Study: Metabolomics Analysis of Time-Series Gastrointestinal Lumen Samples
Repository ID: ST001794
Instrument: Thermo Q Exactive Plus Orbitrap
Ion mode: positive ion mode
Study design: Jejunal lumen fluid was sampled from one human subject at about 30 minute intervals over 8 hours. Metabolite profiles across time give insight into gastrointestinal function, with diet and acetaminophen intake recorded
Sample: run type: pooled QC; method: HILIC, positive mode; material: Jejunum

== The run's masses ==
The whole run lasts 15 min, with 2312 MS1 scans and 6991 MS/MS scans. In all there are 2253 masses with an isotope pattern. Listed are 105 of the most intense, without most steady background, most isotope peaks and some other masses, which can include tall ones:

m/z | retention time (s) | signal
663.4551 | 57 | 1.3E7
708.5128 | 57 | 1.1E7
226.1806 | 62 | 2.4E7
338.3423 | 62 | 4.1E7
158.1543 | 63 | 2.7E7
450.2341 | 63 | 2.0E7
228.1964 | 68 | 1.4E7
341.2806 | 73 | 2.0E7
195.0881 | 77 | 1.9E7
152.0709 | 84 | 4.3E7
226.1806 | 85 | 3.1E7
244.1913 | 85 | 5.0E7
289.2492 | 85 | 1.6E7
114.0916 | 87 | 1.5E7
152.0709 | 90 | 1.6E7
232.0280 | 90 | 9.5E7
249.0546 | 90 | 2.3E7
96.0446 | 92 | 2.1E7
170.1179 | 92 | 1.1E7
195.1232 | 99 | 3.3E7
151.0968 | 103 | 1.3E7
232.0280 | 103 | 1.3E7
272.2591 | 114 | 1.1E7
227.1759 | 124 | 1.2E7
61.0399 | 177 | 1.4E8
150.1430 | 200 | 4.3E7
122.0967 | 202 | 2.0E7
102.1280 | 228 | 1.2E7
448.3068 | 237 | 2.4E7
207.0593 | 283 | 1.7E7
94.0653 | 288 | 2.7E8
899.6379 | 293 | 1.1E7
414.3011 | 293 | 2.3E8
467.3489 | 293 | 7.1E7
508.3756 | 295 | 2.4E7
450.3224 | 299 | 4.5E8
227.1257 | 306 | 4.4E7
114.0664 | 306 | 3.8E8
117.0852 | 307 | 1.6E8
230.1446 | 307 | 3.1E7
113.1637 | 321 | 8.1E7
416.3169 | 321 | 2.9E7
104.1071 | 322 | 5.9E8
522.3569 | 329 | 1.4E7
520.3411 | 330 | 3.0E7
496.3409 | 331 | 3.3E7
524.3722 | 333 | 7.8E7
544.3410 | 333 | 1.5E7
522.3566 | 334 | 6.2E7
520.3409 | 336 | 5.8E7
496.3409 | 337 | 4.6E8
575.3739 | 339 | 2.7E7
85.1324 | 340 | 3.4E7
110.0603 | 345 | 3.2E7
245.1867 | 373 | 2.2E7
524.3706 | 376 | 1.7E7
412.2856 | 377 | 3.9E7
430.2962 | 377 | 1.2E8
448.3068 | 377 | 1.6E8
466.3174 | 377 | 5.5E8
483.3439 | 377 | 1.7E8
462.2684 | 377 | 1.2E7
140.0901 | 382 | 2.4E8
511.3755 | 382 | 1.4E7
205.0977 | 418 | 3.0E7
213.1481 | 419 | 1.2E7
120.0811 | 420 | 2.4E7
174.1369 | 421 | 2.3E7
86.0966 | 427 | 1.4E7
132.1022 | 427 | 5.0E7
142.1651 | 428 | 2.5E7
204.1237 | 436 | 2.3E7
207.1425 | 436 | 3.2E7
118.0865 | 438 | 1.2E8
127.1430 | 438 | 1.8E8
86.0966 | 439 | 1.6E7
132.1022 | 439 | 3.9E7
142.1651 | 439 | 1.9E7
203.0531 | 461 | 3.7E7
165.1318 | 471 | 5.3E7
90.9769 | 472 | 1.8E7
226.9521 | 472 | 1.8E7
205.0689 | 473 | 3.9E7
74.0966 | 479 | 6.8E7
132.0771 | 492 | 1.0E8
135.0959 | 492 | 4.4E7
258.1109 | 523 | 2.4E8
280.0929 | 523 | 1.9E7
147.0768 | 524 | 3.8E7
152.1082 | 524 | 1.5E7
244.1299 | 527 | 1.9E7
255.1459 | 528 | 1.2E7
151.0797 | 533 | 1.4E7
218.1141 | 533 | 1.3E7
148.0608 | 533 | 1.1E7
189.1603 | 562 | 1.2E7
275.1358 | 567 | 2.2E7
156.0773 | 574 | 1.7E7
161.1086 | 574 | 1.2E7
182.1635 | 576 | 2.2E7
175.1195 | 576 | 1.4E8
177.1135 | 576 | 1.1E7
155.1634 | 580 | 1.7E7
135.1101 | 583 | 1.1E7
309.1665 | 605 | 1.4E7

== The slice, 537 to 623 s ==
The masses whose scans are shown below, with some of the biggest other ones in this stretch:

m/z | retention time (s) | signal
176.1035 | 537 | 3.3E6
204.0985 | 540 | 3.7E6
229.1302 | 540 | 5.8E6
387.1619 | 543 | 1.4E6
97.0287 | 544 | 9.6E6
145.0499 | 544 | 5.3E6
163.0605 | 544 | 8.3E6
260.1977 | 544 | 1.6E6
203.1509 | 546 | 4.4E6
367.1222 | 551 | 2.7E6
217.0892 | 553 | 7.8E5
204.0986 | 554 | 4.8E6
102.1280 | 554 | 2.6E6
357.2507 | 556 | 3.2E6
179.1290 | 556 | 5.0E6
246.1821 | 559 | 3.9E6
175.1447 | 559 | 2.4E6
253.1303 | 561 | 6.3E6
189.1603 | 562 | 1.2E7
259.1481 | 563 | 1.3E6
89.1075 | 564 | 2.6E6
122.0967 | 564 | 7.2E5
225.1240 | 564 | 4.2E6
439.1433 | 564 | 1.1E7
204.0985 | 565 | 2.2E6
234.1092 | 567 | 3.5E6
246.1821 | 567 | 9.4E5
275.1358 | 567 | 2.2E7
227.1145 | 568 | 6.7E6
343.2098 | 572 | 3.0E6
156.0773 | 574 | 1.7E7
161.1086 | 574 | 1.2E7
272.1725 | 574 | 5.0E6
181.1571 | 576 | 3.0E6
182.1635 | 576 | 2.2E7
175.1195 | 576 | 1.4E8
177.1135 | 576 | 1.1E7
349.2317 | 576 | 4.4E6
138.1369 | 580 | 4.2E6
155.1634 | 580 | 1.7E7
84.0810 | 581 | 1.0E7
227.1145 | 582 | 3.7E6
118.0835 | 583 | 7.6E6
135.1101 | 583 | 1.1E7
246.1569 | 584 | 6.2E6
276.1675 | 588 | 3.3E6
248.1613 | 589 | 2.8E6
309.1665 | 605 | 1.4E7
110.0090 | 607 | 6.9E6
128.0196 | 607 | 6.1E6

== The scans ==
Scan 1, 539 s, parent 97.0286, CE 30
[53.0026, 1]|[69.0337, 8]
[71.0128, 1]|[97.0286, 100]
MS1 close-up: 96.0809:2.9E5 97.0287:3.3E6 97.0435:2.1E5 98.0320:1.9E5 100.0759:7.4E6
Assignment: Ion C5H5O2+, likely [M+H]+ of C5H4O2; structure open. (p = 0.86).
Annotated peaks: 53.0026 = C3HO+ (loss of C2H4O) | 69.0337 = C4H5O+ (loss of CO) | 71.0128 = C3H3O2+ (loss of C2H2) | 97.0286 = C5H5O2+ (precursor)
Candidates for C5H4O2 [M+H]+, with the chance of each: 4-Pyrone, O=c1ccocc1 0.14 | 2,5-dioxabicyclo[4.1.0]hepta-1(6),3-diene, C1=COC2=C(C2)O1 0.05 | none of these 0.81

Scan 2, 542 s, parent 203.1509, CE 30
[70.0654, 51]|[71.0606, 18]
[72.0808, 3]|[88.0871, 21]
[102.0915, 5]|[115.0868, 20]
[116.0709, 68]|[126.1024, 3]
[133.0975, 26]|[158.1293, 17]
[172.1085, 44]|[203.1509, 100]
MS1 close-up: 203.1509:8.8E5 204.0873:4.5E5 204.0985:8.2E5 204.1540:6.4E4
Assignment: Tentatively Symmetric dimethylarginine, CN=C(NC)NCCCC(N)C(=O)O (C8H18N4O2, [M+H]+). (p = 0.52). Likely class: Carboxylic acids and derivatives.
Annotated peaks: 70.0654 = C4H8N+ | 71.0606 = C3H7N2+ | 72.0808 = C4H10N+ | 88.0871 = C3H10N3+ | 102.0915 = C5H12NO+ | 115.0868 = C5H11N2O+ (loss of C3H8N2O) | 116.0709 = C5H10NO2+ (loss of C3H9N3) | 126.1024 = C6H12N3+ (loss of C2H7NO2) | 133.0975 = C5H13N2O2+ (loss of C3H6N2) | 158.1293 = C7H16N3O+ (loss of CH3NO) | 172.1085 = C7H14N3O2+ (loss of CH5N) | 203.1509 = C8H19N4O2+ (precursor)
Candidates for C8H18N4O2 [M+H]+, with the chance of each: Symmetric dimethylarginine, CN=C(NC)NCCCC(N)C(=O)O 0.52 | N,N-dimethylarginine, [H]N=C(NCCCC(N)C(=O)O)N(C)C 0.12 | none of these 0.36

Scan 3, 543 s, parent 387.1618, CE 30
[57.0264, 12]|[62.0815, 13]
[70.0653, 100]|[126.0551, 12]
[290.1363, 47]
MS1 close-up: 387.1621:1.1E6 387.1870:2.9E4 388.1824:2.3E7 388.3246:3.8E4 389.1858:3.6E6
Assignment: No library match. No formula scored well. Small ions: 126.0551 C6H8NO2+, 70.0653 C4H8N+.

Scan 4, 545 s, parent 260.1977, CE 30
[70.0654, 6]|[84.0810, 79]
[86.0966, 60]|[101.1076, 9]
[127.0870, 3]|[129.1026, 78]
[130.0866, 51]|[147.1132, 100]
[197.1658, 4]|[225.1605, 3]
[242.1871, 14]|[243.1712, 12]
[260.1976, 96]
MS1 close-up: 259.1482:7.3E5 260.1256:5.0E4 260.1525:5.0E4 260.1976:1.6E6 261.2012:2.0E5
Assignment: Ion C12H26N3O3+, likely [M+H]+ of C12H25N3O3; structure open. (p = 1.00). Likely class: Carboxylic acids and derivatives.
Annotated peaks: 70.0654 = C4H8N+ | 84.0810 = C5H10N+ | 86.0966 = C5H12N+ | 101.1076 = C5H13N2+ | 129.1026 = C6H13N2O+ | 130.0866 = C6H12NO2+ | 147.1132 = C6H15N2O2+ | 242.1871 = C12H24N3O2+ (loss of H2O) | 243.1712 = C12H23N2O3+ (loss of NH3) | 260.1976 = C12H26N3O3+ (precursor)
Candidates for C12H25N3O3 [M+H]+, with the chance of each: isoleucyl-lysine, CCC(C)C(N)C(=O)NC(CCCCN)C(=O)O 0.20 | leucyllysine, CC(C)CC(N)C(=O)NC(CCCCN)C(=O)O 0.12 | none of these 0.68

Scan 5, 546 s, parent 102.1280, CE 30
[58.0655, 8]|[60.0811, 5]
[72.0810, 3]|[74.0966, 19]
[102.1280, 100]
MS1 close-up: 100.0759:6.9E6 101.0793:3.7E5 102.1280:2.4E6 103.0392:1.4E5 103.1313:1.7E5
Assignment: Tentatively Triethylamine, CCN(CC)CC (C6H15N, [M+H]+). (p = 0.60). Likely class: Organonitrogen compounds.
Annotated peaks: 58.0655 = C3H8N+ (loss of C3H8) | 60.0811 = C3H10N+ (loss of C3H6) | 72.0810 = C4H10N+ (loss of C2H6) | 74.0966 = C4H12N+ (loss of C2H4) | 102.1280 = C6H16N+ (precursor)
Candidates for C6H15N [M+H]+, with the chance of each: Triethylamine, CCN(CC)CC 0.60 | none of these 0.40

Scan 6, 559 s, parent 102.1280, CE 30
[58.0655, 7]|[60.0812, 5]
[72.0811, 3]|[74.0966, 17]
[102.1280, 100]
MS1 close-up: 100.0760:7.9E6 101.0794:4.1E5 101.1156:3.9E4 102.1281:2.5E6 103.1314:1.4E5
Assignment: Tentatively Triethylamine, CCN(CC)CC (C6H15N, [M+H]+). (p = 0.60). Likely class: Organonitrogen compounds.
Annotated peaks: 58.0655 = C3H8N+ (loss of C3H8) | 60.0812 = C3H10N+ (loss of C3H6) | 72.0811 = C4H10N+ (loss of C2H6) | 74.0966 = C4H12N+ (loss of C2H4) | 102.1280 = C6H16N+ (precursor)
Candidates for C6H15N [M+H]+, with the chance of each: Triethylamine, CCN(CC)CC 0.60 | none of these 0.40

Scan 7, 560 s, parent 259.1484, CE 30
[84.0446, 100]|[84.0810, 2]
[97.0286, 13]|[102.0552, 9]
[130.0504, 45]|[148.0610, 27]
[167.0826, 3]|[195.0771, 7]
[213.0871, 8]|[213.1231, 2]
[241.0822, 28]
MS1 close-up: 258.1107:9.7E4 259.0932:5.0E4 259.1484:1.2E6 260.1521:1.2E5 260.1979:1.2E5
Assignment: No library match. No formula scored well. Small ions: 102.0552 C4H8NO2+, 97.0286 C5H5O2+, 84.0446 C4H6NO+.

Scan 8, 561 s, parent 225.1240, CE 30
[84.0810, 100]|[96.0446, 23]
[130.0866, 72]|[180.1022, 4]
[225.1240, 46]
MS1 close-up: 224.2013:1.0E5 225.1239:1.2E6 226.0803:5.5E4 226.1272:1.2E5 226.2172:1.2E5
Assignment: The ion is C11H17N2O3+. (p = 1.00). Likely class: Carboxylic acids and derivatives.
Annotated peaks: 84.0810 = C5H10N+ | 96.0446 = C5H6NO+ | 130.0866 = C6H12NO2+ (loss of C5H5NO) | 180.1022 = C10H14NO2+ (loss of CH3NO) | 225.1240 = C11H17N2O3+ (precursor)

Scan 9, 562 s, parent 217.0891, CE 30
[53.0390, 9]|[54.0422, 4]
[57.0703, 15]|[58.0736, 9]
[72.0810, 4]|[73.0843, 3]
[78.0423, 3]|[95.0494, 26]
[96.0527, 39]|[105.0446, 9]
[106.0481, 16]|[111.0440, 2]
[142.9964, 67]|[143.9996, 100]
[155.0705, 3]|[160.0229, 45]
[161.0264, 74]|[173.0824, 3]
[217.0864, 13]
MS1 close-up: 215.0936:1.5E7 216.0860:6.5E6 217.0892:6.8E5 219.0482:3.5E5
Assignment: Reads as magnesium adduct ion (MgC4H16N3O4Na+). (p = 0.55)

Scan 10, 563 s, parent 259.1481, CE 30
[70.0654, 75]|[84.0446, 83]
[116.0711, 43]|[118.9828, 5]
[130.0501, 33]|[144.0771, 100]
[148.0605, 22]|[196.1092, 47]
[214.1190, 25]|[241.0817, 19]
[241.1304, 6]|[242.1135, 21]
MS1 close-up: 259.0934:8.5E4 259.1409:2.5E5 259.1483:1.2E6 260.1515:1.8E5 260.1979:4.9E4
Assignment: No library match. No formula scored well. Small ions: 116.0711 C5H10NO2+, 84.0446 C4H6NO+, 70.0654 C4H8N+.

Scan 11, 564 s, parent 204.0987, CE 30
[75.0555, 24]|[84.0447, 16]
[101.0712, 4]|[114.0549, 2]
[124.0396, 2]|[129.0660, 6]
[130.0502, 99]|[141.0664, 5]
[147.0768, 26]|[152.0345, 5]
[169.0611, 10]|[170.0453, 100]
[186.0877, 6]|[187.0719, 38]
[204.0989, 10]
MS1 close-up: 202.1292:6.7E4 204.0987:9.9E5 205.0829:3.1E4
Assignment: The ion is C7H14N3O4+. (p = 1.00). Likely class: Carboxylic acids and derivatives.
Annotated peaks: 75.0555 = C2H7N2O+ | 84.0447 = C4H6NO+ | 101.0712 = C4H9N2O+ | 129.0660 = C5H9N2O2+ (loss of C2H5NO2) | 130.0502 = C5H8NO3+ (loss of C2H6N2O) | 141.0664 = C6H9N2O2+ (loss of CH5NO2) | 147.0768 = C5H11N2O3+ (loss of C2H3NO) | 169.0611 = C7H9N2O3+ (loss of H2O + NH3) | 186.0877 = C7H12N3O3+ (loss of H2O) | 187.0719 = C7H11N2O4+ (loss of NH3) | 204.0989 = C7H14N3O4+ (precursor)

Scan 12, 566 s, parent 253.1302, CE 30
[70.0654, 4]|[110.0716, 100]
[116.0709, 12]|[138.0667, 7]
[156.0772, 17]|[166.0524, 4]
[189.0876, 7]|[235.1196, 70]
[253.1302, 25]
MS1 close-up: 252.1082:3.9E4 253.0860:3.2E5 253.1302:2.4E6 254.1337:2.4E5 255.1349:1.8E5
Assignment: Tentatively Histidylproline, NC(Cc1c[nH]cn1)C(=O)N1CCCC1C(=O)O or a related isomer (C11H16N4O3, [M+H]+). (p = 0.54). Likely class: Carboxylic acids and derivatives.
Annotated peaks: 70.0654 = C4H8N+ | 110.0716 = C5H8N3+ | 116.0709 = C5H10NO2+ | 138.0667 = C6H8N3O+ | 156.0772 = C6H10N3O2+ (loss of C5H7NO) | 235.1196 = C11H15N4O2+ (loss of H2O) | 253.1302 = C11H17N4O3+ (precursor)

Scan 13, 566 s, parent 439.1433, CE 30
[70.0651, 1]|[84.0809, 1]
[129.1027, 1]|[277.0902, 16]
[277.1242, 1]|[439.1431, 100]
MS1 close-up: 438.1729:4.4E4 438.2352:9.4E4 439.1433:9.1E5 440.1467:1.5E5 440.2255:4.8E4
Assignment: Best ion formula, uncertain: C15H28NaO13+. (p = 0.52).
Annotated peaks: 277.0902 = C9H18NaO8+ | 439.1431 = C15H28NaO13+ (precursor)
Candidates for C15H28O13 [M+Na]+, with the chance of each: OCC(O)COC1OC(CO)C(OC2OC(CO)C(O)C(O)C2O)C(O)C1O 0.07 | 2-(D-glucopyranosyloxy)-3-hydroxypropyl D-galactopyranoside, OCC(COC1OC(CO)C(O)C(O)C1O)OC1OC(CO)C(O)C(O)C1O 0.03 | OCC(O)COC1OC(C(O)CO)C(O)C1OC1OC(CO)C(O)C(O)C1O 0.03 | none of these 0.87

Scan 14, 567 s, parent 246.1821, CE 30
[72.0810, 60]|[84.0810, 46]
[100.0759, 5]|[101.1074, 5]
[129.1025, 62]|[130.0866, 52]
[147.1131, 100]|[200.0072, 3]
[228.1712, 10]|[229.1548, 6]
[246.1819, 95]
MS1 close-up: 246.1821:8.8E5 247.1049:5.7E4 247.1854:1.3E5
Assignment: Tentatively Valyllysine, CC(C)C(N)C(=O)NC(CCCCN)C(=O)O or a related isomer (C11H23N3O3, [M+H]+). (p = 0.62). Likely class: Carboxylic acids and derivatives.
Annotated peaks: 72.0810 = C4H10N+ | 84.0810 = C5H10N+ | 100.0759 = C5H10NO+ | 101.1074 = C5H13N2+ | 129.1025 = C6H13N2O+ | 130.0866 = C6H12NO2+ | 147.1131 = C6H15N2O2+ (loss of C5H9NO) | 228.1712 = C11H22N3O2+ (loss of H2O) | 229.1548 = C11H21N2O3+ (loss of NH3) | 246.1819 = C11H24N3O3+ (precursor)

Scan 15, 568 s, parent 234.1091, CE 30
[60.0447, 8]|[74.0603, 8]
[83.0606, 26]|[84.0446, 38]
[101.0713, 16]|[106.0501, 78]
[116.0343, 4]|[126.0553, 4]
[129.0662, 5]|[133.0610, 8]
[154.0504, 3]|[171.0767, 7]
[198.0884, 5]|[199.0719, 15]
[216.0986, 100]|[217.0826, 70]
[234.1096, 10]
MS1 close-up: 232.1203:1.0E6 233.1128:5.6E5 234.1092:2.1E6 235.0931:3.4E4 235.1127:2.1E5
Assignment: Tentatively Glutaminyl-serine, NC(=O)CCC(N)C(=O)NC(CO)C(=O)O or a related isomer (C8H15N3O5, [M+H]+). (p = 0.54). Likely class: Carboxylic acids and derivatives.
Annotated peaks: 60.0447 = C2H6NO+ | 74.0603 = C3H8NO+ | 83.0606 = C4H7N2+ | 84.0446 = C4H6NO+ | 101.0713 = C4H9N2O+ | 106.0501 = C3H8NO3+ | 129.0662 = C5H9N2O2+ | 133.0610 = C4H9N2O3+ | 171.0767 = C7H11N2O3+ (loss of CH5NO2) | 198.0884 = C8H12N3O3+ (loss of 2 H2O) | 199.0719 = C8H11N2O4+ (loss of H2O + NH3) | 216.0986 = C8H14N3O4+ (loss of H2O) | 217.0826 = C8H13N2O5+ (loss of NH3) | 234.1096 = C8H16N3O5+ (precursor)

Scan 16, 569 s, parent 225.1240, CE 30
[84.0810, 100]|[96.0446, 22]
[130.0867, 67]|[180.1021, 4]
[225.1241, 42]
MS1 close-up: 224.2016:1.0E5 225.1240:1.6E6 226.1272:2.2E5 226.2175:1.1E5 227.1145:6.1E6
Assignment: The ion is C11H17N2O3+. (p = 1.00). Likely class: Carboxylic acids and derivatives.
Annotated peaks: 84.0810 = C5H10N+ | 96.0446 = C5H6NO+ | 130.0867 = C6H12NO2+ (loss of C5H5NO) | 225.1241 = C11H17N2O3+ (precursor)

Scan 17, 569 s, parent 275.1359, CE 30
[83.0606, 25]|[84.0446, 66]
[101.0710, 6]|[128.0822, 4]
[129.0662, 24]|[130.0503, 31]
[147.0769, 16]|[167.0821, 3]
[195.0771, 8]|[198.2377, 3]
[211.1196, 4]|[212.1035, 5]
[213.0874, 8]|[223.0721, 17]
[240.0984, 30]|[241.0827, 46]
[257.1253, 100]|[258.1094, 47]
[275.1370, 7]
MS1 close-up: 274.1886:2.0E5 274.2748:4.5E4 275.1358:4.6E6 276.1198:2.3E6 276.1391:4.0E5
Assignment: Tentatively H-Gln-Gln-OH, NC(=O)CCC(N)C(=O)NC(CCC(N)=O)C(=O)O or a related isomer (C10H18N4O5, [M+H]+). (p = 0.50). Likely class: Carboxylic acids and derivatives.
Annotated peaks: 83.0606 = C4H7N2+ | 84.0446 = C4H6NO+ | 101.0710 = C4H9N2O+ | 128.0822 = C5H10N3O+ | 129.0662 = C5H9N2O2+ | 130.0503 = C5H8NO3+ | 147.0769 = C5H11N2O3+ | 195.0771 = C9H11N2O3+ | 212.1035 = C9H14N3O3+ (loss of CH5NO2) | 213.0874 = C9H13N2O4+ (loss of CH6N2O) | 240.0984 = C10H14N3O4+ (loss of H2O + NH3) | 257.1253 = C10H17N4O4+ (loss of H2O) | 258.1094 = C10H16N3O5+ (loss of NH3) | 275.1370 = C10H19N4O5+ (precursor)
Candidates for C10H18N4O5 [M+H]+, with the chance of each: H-Gln-Gln-OH, NC(=O)CCC(N)C(=O)NC(CCC(N)=O)C(=O)O 0.42 | none of these 0.58

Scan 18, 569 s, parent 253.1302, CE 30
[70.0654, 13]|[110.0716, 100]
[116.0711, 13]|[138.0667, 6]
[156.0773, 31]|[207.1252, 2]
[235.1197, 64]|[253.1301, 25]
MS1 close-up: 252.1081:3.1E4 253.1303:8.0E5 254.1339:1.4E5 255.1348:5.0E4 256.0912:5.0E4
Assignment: Tentatively Histidylproline, NC(Cc1c[nH]cn1)C(=O)N1CCCC1C(=O)O or a related isomer (C11H16N4O3, [M+H]+). (p = 0.54). Likely class: Carboxylic acids and derivatives.
Annotated peaks: 70.0654 = C4H8N+ | 110.0716 = C5H8N3+ | 116.0711 = C5H10NO2+ | 138.0667 = C6H8N3O+ | 156.0773 = C6H10N3O2+ (loss of C5H7NO) | 235.1197 = C11H15N4O2+ (loss of H2O) | 253.1301 = C11H17N4O3+ (precursor)

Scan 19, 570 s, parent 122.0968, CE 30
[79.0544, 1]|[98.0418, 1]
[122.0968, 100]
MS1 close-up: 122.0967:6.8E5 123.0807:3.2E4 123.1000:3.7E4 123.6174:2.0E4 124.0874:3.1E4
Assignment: The ion is C8H12N+. This scan alone may not settle the call. (p = 0.98).
Annotated peaks: 79.0544 = C6H7+ (loss of C2H5N) | 122.0968 = C8H12N+ (precursor)

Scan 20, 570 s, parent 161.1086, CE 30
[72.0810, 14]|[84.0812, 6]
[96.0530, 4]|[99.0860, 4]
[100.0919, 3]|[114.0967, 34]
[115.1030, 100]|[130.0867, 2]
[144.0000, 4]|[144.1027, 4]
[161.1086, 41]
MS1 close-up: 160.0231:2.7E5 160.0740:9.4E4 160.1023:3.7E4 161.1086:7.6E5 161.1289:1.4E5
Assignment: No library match. No formula scored well. Losses from the precursor: CH2O2 to 115.1030.

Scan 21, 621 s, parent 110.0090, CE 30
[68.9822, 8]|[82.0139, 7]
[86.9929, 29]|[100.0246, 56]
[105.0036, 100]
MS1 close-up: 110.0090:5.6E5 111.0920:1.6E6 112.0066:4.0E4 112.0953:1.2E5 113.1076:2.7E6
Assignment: Reads as magnesium adduct ion (MgC3H4NO2+). (p = 0.97)

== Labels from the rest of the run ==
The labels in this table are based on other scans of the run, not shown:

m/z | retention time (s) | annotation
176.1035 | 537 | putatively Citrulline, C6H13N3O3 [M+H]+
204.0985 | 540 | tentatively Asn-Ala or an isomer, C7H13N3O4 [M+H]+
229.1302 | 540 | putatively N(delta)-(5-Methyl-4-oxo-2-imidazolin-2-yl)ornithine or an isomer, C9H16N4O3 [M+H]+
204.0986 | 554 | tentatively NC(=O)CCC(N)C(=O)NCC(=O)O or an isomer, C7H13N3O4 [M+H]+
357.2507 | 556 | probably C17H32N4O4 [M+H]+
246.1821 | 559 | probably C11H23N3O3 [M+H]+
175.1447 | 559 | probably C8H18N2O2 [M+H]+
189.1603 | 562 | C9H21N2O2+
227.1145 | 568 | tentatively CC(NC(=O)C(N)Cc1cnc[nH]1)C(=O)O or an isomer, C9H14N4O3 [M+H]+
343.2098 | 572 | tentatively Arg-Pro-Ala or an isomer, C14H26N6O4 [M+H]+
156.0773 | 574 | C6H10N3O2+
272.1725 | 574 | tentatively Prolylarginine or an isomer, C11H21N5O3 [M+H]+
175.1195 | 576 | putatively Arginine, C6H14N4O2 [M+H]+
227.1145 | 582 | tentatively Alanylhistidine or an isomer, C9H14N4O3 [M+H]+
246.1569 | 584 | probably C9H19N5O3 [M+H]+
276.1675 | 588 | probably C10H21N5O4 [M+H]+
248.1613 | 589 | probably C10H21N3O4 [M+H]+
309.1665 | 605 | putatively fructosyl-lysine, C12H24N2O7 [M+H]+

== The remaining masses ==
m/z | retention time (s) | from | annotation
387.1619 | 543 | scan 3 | no label
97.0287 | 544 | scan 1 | probably C5H4O2 [M+H]+
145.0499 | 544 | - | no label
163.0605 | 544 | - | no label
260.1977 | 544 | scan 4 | probably C12H25N3O3 [M+H]+
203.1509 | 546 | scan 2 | tentatively Symmetric dimethylarginine, C8H18N4O2 [M+H]+
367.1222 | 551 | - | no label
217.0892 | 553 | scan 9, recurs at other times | probably a magnesium adduct ion (perhaps background, or a peak's tail)
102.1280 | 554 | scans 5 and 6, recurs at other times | tentatively Triethylamine, C6H15N [M+H]+, usually a lab contaminant (perhaps background, or a peak's tail)
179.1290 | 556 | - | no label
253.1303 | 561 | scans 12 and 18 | tentatively Histidylproline or an isomer, C11H16N4O3 [M+H]+
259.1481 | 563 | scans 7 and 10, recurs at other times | no label (perhaps background, or a peak's tail)
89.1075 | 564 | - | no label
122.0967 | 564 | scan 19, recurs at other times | probably C8H12N+ (perhaps background, or a peak's tail)
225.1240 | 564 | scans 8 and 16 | C11H17N2O3+
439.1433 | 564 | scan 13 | tentatively C15H28NaO13+
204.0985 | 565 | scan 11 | C7H14N3O4+
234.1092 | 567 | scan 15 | tentatively Glutaminyl-serine or an isomer, C8H15N3O5 [M+H]+
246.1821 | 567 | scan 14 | tentatively Valyllysine or an isomer, C11H23N3O3 [M+H]+
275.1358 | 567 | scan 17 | tentatively H-Gln-Gln-OH or an isomer, C10H18N4O5 [M+H]+
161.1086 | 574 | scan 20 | no label
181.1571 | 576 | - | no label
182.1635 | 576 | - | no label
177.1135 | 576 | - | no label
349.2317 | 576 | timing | probably [2M+H]+ of the molecule that gives 175.1195 (putatively Arginine)
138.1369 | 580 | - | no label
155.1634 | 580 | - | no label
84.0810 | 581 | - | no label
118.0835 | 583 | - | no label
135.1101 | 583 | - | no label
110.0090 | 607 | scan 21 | probably a magnesium adduct ion
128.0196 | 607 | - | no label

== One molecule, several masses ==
- At 576 s, 2 masses probably come from one molecule, putatively Arginine (C6H14N4O2): 175.1195 [M+H]+ and 349.2317 [2M+H]+.